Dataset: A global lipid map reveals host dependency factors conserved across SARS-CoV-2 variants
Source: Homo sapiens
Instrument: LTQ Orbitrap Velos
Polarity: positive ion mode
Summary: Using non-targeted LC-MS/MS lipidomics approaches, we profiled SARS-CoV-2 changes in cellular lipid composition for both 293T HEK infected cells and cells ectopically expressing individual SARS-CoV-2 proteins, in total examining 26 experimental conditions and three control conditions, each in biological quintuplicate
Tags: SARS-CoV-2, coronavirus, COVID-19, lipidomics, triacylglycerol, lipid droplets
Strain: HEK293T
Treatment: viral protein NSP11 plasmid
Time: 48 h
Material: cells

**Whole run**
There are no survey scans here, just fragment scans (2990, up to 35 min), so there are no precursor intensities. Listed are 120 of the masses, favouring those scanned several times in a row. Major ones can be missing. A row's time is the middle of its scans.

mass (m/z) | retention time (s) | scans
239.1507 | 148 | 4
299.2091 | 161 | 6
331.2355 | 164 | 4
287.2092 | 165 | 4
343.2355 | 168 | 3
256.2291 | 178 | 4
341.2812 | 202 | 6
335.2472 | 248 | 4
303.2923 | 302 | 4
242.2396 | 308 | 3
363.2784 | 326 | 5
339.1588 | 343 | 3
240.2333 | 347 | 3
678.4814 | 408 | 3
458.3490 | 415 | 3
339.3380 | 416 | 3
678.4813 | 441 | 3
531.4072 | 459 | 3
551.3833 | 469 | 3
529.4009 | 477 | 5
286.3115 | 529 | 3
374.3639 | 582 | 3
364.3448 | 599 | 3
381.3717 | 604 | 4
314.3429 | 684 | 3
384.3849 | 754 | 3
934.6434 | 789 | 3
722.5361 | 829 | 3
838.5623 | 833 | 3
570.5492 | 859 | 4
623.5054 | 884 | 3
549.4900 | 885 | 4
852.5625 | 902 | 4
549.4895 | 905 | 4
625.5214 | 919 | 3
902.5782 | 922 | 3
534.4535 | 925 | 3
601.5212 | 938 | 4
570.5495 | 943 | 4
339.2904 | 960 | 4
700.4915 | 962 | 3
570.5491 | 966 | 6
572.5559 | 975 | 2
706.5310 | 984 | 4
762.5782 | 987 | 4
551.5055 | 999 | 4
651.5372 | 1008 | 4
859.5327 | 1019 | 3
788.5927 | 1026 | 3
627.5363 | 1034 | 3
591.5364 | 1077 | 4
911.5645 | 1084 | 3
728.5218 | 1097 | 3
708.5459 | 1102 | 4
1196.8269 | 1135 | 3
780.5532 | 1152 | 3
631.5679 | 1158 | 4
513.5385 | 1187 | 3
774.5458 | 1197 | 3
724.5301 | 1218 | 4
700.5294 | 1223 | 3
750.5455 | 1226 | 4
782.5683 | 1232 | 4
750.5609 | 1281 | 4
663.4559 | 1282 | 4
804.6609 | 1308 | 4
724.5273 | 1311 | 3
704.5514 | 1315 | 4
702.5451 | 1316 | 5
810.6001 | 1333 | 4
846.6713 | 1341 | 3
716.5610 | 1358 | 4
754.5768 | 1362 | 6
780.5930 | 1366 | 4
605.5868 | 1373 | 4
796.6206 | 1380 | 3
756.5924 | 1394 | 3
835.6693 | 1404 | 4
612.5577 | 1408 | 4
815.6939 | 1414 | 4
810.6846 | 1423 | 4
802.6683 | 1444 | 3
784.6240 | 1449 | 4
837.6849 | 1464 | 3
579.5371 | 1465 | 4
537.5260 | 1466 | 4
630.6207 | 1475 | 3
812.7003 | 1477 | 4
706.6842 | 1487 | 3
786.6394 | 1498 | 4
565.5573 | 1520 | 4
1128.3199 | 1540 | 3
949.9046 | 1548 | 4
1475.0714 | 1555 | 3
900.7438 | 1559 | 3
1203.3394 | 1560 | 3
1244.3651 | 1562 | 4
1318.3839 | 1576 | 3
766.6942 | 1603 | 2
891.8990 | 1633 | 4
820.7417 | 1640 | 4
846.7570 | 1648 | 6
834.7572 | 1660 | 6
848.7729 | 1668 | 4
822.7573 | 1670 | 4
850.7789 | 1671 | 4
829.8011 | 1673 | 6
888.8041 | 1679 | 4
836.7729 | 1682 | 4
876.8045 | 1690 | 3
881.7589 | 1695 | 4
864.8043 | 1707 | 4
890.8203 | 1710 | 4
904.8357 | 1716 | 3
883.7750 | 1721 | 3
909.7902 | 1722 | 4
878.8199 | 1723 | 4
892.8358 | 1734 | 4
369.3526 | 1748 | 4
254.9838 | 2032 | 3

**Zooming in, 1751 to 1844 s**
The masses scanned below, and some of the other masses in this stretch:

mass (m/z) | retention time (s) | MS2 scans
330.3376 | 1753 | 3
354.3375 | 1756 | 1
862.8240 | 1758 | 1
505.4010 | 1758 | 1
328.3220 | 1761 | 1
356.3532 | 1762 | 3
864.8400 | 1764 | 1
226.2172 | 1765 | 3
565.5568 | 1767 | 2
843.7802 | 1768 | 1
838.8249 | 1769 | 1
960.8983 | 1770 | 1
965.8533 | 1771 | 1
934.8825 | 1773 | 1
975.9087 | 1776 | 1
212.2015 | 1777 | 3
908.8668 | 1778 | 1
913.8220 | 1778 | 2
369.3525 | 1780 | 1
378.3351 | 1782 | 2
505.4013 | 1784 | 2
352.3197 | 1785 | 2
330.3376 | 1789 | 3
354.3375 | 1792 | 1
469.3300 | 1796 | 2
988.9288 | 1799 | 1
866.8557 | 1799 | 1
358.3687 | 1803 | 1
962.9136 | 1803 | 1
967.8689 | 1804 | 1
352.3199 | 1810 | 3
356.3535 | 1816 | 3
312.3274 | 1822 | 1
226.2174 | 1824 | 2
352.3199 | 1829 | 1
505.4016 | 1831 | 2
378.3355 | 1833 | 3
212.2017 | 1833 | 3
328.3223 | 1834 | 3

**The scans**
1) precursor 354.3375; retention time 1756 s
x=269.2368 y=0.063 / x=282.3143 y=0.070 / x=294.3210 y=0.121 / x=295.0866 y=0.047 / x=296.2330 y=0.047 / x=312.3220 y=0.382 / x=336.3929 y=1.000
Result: Tentative composition C22H44NO2+. This scan alone may not settle the call. Some main peaks are unassigned, so the spectrum may be mixed.

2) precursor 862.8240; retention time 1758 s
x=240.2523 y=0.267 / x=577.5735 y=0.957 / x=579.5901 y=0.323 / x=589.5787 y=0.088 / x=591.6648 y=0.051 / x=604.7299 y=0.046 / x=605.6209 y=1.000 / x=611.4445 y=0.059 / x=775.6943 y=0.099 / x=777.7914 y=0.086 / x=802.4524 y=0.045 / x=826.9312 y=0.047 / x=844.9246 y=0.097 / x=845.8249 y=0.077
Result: Tentative composition C55H108NO5+. This scan alone may not settle the call.

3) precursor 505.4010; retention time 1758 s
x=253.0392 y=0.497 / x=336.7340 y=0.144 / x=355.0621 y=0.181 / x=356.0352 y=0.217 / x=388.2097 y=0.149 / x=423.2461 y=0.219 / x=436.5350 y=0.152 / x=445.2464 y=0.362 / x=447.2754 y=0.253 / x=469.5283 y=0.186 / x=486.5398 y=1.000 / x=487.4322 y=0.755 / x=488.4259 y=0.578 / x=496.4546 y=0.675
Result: Tentative composition C30H53N2O4+. This scan alone may not settle the call. Some main peaks are unassigned, so the spectrum may be mixed.

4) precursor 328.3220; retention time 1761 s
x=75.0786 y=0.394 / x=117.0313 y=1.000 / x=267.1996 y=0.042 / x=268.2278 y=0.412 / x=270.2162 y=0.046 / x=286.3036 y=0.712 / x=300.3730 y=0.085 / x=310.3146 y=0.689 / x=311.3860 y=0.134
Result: Tentative composition C20H42NO2+. Some main peaks are unassigned, so the spectrum may be mixed.

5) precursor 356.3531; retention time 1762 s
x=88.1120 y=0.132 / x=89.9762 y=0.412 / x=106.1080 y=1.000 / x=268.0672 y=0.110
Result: Composition C22H46NO2+; not identified further.

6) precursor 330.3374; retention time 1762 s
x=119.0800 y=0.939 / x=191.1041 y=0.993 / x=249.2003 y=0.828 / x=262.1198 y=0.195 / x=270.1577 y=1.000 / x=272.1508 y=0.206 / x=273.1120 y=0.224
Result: Tentative composition C20H44NO2+. Some main peaks are unassigned, so the spectrum may be mixed.

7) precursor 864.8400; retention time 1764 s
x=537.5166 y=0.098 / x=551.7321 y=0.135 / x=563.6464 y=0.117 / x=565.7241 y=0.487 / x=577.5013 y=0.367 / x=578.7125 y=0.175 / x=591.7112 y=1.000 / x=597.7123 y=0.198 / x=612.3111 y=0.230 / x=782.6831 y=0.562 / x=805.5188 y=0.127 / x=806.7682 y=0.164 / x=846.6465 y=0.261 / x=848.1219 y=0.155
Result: Composition C55H110NO5+; not identified further. This scan alone may not settle the call.

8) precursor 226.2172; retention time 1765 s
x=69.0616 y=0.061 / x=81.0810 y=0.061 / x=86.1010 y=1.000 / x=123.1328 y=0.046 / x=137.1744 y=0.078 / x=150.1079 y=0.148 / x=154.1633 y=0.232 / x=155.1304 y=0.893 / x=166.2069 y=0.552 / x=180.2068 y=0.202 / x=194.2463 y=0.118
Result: Tentative composition C14H28NO+. This scan alone may not settle the call. Some main peaks are unassigned, so the spectrum may be mixed.

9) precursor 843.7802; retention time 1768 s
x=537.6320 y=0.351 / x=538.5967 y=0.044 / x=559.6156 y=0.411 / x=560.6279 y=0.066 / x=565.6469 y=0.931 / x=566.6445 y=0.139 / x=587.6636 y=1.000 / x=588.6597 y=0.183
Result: Tentative composition C53H104NaO5+. This ion alone may not settle the call.

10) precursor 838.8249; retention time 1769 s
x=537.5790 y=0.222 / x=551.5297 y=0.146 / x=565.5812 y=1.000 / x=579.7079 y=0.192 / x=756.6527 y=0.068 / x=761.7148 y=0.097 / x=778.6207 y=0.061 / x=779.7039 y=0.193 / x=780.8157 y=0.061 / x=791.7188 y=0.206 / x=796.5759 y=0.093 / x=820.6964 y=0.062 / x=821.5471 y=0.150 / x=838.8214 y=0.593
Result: Tentative composition C53H108NO5+.

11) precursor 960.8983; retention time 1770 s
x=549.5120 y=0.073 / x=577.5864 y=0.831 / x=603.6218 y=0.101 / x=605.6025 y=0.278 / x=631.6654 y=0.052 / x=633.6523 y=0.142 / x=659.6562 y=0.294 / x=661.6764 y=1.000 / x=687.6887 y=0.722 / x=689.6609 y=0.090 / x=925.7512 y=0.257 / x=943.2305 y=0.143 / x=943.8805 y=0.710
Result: Tentative composition C61H118NO6+.

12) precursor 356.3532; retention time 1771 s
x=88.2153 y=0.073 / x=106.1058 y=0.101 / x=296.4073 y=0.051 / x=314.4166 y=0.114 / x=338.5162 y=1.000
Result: Composition C22H46NO2+; not identified further. This scan alone may not settle the call. Some main peaks are unassigned, so the spectrum may be mixed.

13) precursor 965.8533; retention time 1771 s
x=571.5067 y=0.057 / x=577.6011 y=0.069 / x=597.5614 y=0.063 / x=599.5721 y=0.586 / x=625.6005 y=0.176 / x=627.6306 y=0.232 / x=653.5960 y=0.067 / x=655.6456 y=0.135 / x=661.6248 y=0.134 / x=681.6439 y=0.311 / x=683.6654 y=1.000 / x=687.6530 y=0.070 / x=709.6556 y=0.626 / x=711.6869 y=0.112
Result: Tentative composition C61H114NaO6+. This scan alone may not settle the call.

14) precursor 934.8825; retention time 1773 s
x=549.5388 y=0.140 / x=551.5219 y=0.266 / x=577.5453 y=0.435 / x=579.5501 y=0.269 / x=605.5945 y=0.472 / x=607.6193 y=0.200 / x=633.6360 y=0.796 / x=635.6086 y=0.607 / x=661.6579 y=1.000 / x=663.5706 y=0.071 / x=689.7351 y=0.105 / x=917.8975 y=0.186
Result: Tentative composition C59H116NO6+.

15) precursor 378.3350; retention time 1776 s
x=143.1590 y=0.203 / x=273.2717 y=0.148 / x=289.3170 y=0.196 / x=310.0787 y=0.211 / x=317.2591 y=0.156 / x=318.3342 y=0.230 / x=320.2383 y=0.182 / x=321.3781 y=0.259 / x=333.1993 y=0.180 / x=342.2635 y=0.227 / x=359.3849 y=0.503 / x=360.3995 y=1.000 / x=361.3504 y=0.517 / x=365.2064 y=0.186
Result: Tentative composition C22H45NNaO2+. This ion alone may not settle the call. Some main peaks are unassigned, so the spectrum may be mixed.

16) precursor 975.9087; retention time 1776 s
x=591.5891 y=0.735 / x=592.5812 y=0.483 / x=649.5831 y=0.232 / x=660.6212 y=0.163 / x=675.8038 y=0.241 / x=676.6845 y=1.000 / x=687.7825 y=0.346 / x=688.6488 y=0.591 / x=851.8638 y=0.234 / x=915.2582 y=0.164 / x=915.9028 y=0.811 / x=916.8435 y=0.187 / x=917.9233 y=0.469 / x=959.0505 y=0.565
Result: Tentative composition C61H119N2O6+. This ion alone may not settle the call.

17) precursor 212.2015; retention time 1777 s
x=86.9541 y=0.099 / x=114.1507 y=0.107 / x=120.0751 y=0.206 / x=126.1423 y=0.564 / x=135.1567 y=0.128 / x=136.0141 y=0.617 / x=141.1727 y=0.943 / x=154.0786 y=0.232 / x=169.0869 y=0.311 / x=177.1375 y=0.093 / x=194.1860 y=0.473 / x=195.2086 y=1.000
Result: Tentative composition C13H26NO+. Some main peaks are unassigned, so the spectrum may be mixed.

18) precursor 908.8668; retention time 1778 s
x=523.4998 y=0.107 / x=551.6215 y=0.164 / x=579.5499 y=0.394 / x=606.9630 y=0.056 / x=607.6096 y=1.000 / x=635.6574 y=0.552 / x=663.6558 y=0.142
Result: Composition C57H114NO6+; not identified further. This scan alone may not settle the call.

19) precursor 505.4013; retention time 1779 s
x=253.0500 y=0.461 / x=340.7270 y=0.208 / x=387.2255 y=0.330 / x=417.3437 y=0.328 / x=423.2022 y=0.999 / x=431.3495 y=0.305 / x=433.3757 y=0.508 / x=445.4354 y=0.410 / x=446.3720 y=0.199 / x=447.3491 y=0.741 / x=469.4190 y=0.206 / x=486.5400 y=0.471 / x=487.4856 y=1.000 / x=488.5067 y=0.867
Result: Tentative composition C30H53N2O4+. This scan alone may not settle the call. Some main peaks are unassigned, so the spectrum may be mixed.

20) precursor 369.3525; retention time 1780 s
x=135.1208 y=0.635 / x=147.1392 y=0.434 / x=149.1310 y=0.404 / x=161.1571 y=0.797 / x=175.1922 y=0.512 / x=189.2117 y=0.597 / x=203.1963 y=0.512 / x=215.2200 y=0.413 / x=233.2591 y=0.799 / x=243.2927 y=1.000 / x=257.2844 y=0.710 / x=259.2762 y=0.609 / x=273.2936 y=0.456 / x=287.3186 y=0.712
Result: Composition C27H45+; not identified further. This scan alone may not settle the call. Some main peaks are unassigned, so the spectrum may be mixed.

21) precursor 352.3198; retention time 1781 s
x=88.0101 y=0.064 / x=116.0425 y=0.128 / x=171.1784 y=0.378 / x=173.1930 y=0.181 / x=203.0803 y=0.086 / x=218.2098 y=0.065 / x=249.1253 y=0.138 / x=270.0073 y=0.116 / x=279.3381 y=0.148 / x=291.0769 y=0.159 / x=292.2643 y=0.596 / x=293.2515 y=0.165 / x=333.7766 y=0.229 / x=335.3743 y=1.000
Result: Tentative composition C20H43NNaO2+. This ion alone may not settle the call. Some main peaks are unassigned, so the spectrum may be mixed.

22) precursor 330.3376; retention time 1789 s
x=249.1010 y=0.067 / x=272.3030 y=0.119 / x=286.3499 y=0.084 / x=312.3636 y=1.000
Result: Tentative composition C20H44NO2+. Some main peaks are unassigned, so the spectrum may be mixed.

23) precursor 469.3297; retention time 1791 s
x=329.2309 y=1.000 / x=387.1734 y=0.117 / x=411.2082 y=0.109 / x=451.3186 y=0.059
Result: Tentative composition C28H46NaO4+. This scan alone may not settle the call. Some main peaks are unassigned, so the spectrum may be mixed.

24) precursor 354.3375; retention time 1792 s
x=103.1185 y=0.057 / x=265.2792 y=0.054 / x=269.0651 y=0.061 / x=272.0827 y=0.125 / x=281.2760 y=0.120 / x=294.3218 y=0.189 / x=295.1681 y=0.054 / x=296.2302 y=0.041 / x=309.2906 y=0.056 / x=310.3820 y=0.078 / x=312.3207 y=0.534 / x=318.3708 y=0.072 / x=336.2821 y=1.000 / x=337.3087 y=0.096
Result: Tentative composition C22H44NO2+. Some main peaks are unassigned, so the spectrum may be mixed.

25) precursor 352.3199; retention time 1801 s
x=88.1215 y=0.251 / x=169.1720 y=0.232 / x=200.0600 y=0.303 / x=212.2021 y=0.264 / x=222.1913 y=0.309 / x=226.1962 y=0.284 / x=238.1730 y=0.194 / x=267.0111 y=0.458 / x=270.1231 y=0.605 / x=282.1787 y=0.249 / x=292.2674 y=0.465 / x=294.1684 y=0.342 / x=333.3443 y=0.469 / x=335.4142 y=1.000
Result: Tentative composition C20H43NNaO2+. This ion alone may not settle the call. Some main peaks are unassigned, so the spectrum may be mixed.

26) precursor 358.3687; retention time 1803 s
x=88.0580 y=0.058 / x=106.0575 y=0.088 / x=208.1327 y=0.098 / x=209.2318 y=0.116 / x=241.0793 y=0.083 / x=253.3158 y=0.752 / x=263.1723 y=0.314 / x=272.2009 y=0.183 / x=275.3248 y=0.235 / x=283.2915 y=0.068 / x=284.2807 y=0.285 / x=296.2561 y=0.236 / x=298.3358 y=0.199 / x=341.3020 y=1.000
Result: Tentative composition C22H48NO2+. Some main peaks are unassigned, so the spectrum may be mixed.

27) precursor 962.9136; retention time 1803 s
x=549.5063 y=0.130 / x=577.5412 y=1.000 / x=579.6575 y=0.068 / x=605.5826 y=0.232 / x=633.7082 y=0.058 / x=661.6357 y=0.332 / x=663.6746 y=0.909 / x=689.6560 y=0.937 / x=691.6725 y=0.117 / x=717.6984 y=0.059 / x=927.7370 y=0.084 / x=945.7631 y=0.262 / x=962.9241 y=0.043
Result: Tentative composition C61H120NO6+. This scan alone may not settle the call.

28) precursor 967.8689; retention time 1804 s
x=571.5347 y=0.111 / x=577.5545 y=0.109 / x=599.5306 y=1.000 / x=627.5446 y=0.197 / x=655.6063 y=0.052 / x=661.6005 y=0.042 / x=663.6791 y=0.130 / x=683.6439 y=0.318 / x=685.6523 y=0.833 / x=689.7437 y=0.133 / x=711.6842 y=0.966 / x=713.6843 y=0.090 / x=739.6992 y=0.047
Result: Composition C61H116NaO6+; not identified further. This ion alone may not settle the call.

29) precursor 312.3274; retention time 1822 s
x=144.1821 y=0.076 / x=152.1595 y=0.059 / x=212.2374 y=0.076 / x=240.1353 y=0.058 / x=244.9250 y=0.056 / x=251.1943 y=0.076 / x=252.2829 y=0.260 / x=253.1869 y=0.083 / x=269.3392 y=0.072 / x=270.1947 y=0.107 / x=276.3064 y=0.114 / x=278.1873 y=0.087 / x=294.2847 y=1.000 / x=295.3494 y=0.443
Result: Tentative composition C20H42NO+. This scan alone may not settle the call. Some main peaks are unassigned, so the spectrum may be mixed.

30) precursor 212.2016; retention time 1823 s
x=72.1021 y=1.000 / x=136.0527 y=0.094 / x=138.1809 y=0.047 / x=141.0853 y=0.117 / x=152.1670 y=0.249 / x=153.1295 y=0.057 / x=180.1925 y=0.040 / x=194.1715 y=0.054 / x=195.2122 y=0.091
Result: Tentative composition C13H26NO+. Some main peaks are unassigned, so the spectrum may be mixed.

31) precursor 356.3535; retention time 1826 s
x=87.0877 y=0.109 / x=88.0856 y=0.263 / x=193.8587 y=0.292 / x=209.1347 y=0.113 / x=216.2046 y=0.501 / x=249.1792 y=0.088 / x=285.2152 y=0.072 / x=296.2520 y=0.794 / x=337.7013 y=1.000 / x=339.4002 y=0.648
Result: Tentative composition C22H46NO2+.

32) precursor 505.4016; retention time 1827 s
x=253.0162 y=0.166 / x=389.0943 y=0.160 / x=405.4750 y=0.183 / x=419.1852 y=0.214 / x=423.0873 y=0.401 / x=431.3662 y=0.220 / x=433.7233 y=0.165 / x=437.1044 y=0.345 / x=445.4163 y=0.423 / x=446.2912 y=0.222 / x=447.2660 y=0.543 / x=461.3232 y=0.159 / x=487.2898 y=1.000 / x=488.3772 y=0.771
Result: Tentative composition C30H53N2O4+. Some main peaks are unassigned, so the spectrum may be mixed.

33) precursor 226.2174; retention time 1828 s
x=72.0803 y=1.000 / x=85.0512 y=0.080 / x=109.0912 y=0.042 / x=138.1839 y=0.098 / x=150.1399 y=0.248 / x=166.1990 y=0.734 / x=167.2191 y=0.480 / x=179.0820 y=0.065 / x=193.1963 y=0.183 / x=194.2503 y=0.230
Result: Tentative composition C14H28NO+. Some main peaks are unassigned, so the spectrum may be mixed.

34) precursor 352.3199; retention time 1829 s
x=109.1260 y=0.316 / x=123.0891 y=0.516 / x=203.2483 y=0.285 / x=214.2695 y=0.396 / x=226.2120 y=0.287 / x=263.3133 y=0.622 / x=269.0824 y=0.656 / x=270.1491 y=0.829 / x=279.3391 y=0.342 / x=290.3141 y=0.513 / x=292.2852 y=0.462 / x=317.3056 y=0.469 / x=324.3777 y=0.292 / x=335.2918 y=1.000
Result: Tentative composition C20H43NNaO2+. This ion alone may not settle the call. Some main peaks are unassigned, so the spectrum may be mixed.

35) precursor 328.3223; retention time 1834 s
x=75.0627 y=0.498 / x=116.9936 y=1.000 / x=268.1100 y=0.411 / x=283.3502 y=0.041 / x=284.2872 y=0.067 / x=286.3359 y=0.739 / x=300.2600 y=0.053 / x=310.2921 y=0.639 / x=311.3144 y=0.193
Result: Tentative composition C20H42NO2+. Some main peaks are unassigned, so the spectrum may be mixed.

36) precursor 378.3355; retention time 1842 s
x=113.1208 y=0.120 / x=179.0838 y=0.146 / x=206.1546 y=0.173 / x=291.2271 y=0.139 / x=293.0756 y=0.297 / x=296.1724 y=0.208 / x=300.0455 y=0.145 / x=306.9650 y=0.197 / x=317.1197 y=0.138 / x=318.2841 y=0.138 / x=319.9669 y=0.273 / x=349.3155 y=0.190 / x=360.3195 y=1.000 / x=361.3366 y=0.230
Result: Tentative composition C22H45NNaO2+. This ion alone may not settle the call. Some main peaks are unassigned, so the spectrum may be mixed.

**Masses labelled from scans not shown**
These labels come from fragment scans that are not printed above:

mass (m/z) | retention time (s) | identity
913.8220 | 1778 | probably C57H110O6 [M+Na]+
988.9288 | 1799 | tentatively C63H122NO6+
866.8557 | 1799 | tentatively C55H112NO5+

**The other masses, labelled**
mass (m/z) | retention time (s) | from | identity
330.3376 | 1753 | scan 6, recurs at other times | tentatively C20H44NO2+ (the spectrum may be mixed) (perhaps background, or a peak's tail)
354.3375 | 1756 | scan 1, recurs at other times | tentatively C22H44NO2+ (the spectrum may be mixed) (perhaps background, or a peak's tail)
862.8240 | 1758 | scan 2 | tentatively C55H108NO5+
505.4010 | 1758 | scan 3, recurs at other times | tentatively C30H53N2O4+ (the spectrum may be mixed) (perhaps background, or a peak's tail)
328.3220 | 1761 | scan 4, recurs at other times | tentatively C20H42NO2+ (the spectrum may be mixed) (perhaps background, or a peak's tail)
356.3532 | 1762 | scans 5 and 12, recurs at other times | probably C22H46NO2+ (perhaps background, or a peak's tail)
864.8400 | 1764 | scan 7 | probably C55H110NO5+
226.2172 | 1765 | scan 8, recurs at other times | tentatively C14H28NO+ (the spectrum may be mixed) (perhaps background, or a peak's tail)
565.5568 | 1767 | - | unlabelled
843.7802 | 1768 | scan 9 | tentatively C53H104NaO5+
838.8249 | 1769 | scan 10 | tentatively C53H108NO5+
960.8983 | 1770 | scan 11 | tentatively C61H118NO6+
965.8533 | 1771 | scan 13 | tentatively C61H114NaO6+
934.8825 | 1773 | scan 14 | tentatively C59H116NO6+
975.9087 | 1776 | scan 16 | tentatively C61H119N2O6+
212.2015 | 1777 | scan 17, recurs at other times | tentatively C13H26NO+ (the spectrum may be mixed) (perhaps background, or a peak's tail)
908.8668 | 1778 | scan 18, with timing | probably [M+NH4]+ of the molecule that gives 913.8220 (C57H110O6)
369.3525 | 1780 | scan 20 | probably C27H45+ (the spectrum may be mixed)
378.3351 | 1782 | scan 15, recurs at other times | tentatively C22H45NNaO2+ (the spectrum may be mixed) (perhaps background, or a peak's tail)
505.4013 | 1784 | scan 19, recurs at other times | tentatively C30H53N2O4+ (the spectrum may be mixed) (perhaps background, or a peak's tail)
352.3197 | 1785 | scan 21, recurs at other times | tentatively C20H43NNaO2+ (the spectrum may be mixed) (perhaps background, or a peak's tail)
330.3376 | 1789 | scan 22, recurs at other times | tentatively C20H44NO2+ (the spectrum may be mixed) (perhaps background, or a peak's tail)
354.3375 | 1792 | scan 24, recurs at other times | tentatively C22H44NO2+ (the spectrum may be mixed) (perhaps background, or a peak's tail)
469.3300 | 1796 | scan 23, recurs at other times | tentatively C28H46NaO4+ (the spectrum may be mixed) (perhaps background, or a peak's tail)
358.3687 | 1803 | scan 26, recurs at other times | tentatively C22H48NO2+ (the spectrum may be mixed) (perhaps background, or a peak's tail)
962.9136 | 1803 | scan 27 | tentatively C61H120NO6+
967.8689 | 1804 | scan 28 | probably C61H116NaO6+
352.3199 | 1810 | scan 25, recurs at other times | tentatively C20H43NNaO2+ (the spectrum may be mixed) (perhaps background, or a peak's tail)
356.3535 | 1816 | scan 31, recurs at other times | tentatively C22H46NO2+ (perhaps background, or a peak's tail)
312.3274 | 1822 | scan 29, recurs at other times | tentatively C20H42NO+ (the spectrum may be mixed) (perhaps background, or a peak's tail)
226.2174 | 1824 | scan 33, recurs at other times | tentatively C14H28NO+ (the spectrum may be mixed) (perhaps background, or a peak's tail)
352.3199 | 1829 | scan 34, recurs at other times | tentatively C20H43NNaO2+ (the spectrum may be mixed) (perhaps background, or a peak's tail)
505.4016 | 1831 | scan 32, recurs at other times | tentatively C30H53N2O4+ (the spectrum may be mixed) (perhaps background, or a peak's tail)
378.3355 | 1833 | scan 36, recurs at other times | tentatively C22H45NNaO2+ (the spectrum may be mixed) (perhaps background, or a peak's tail)
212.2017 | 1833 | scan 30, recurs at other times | tentatively C13H26NO+ (the spectrum may be mixed) (perhaps background, or a peak's tail)
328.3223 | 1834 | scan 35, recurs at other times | tentatively C20H42NO2+ (the spectrum may be mixed) (perhaps background, or a peak's tail)

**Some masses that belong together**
- At 1778 s, 2 masses probably come from one molecule, C57H110O6: 913.8220 [M+Na]+ and 908.8668 [M+NH4]+.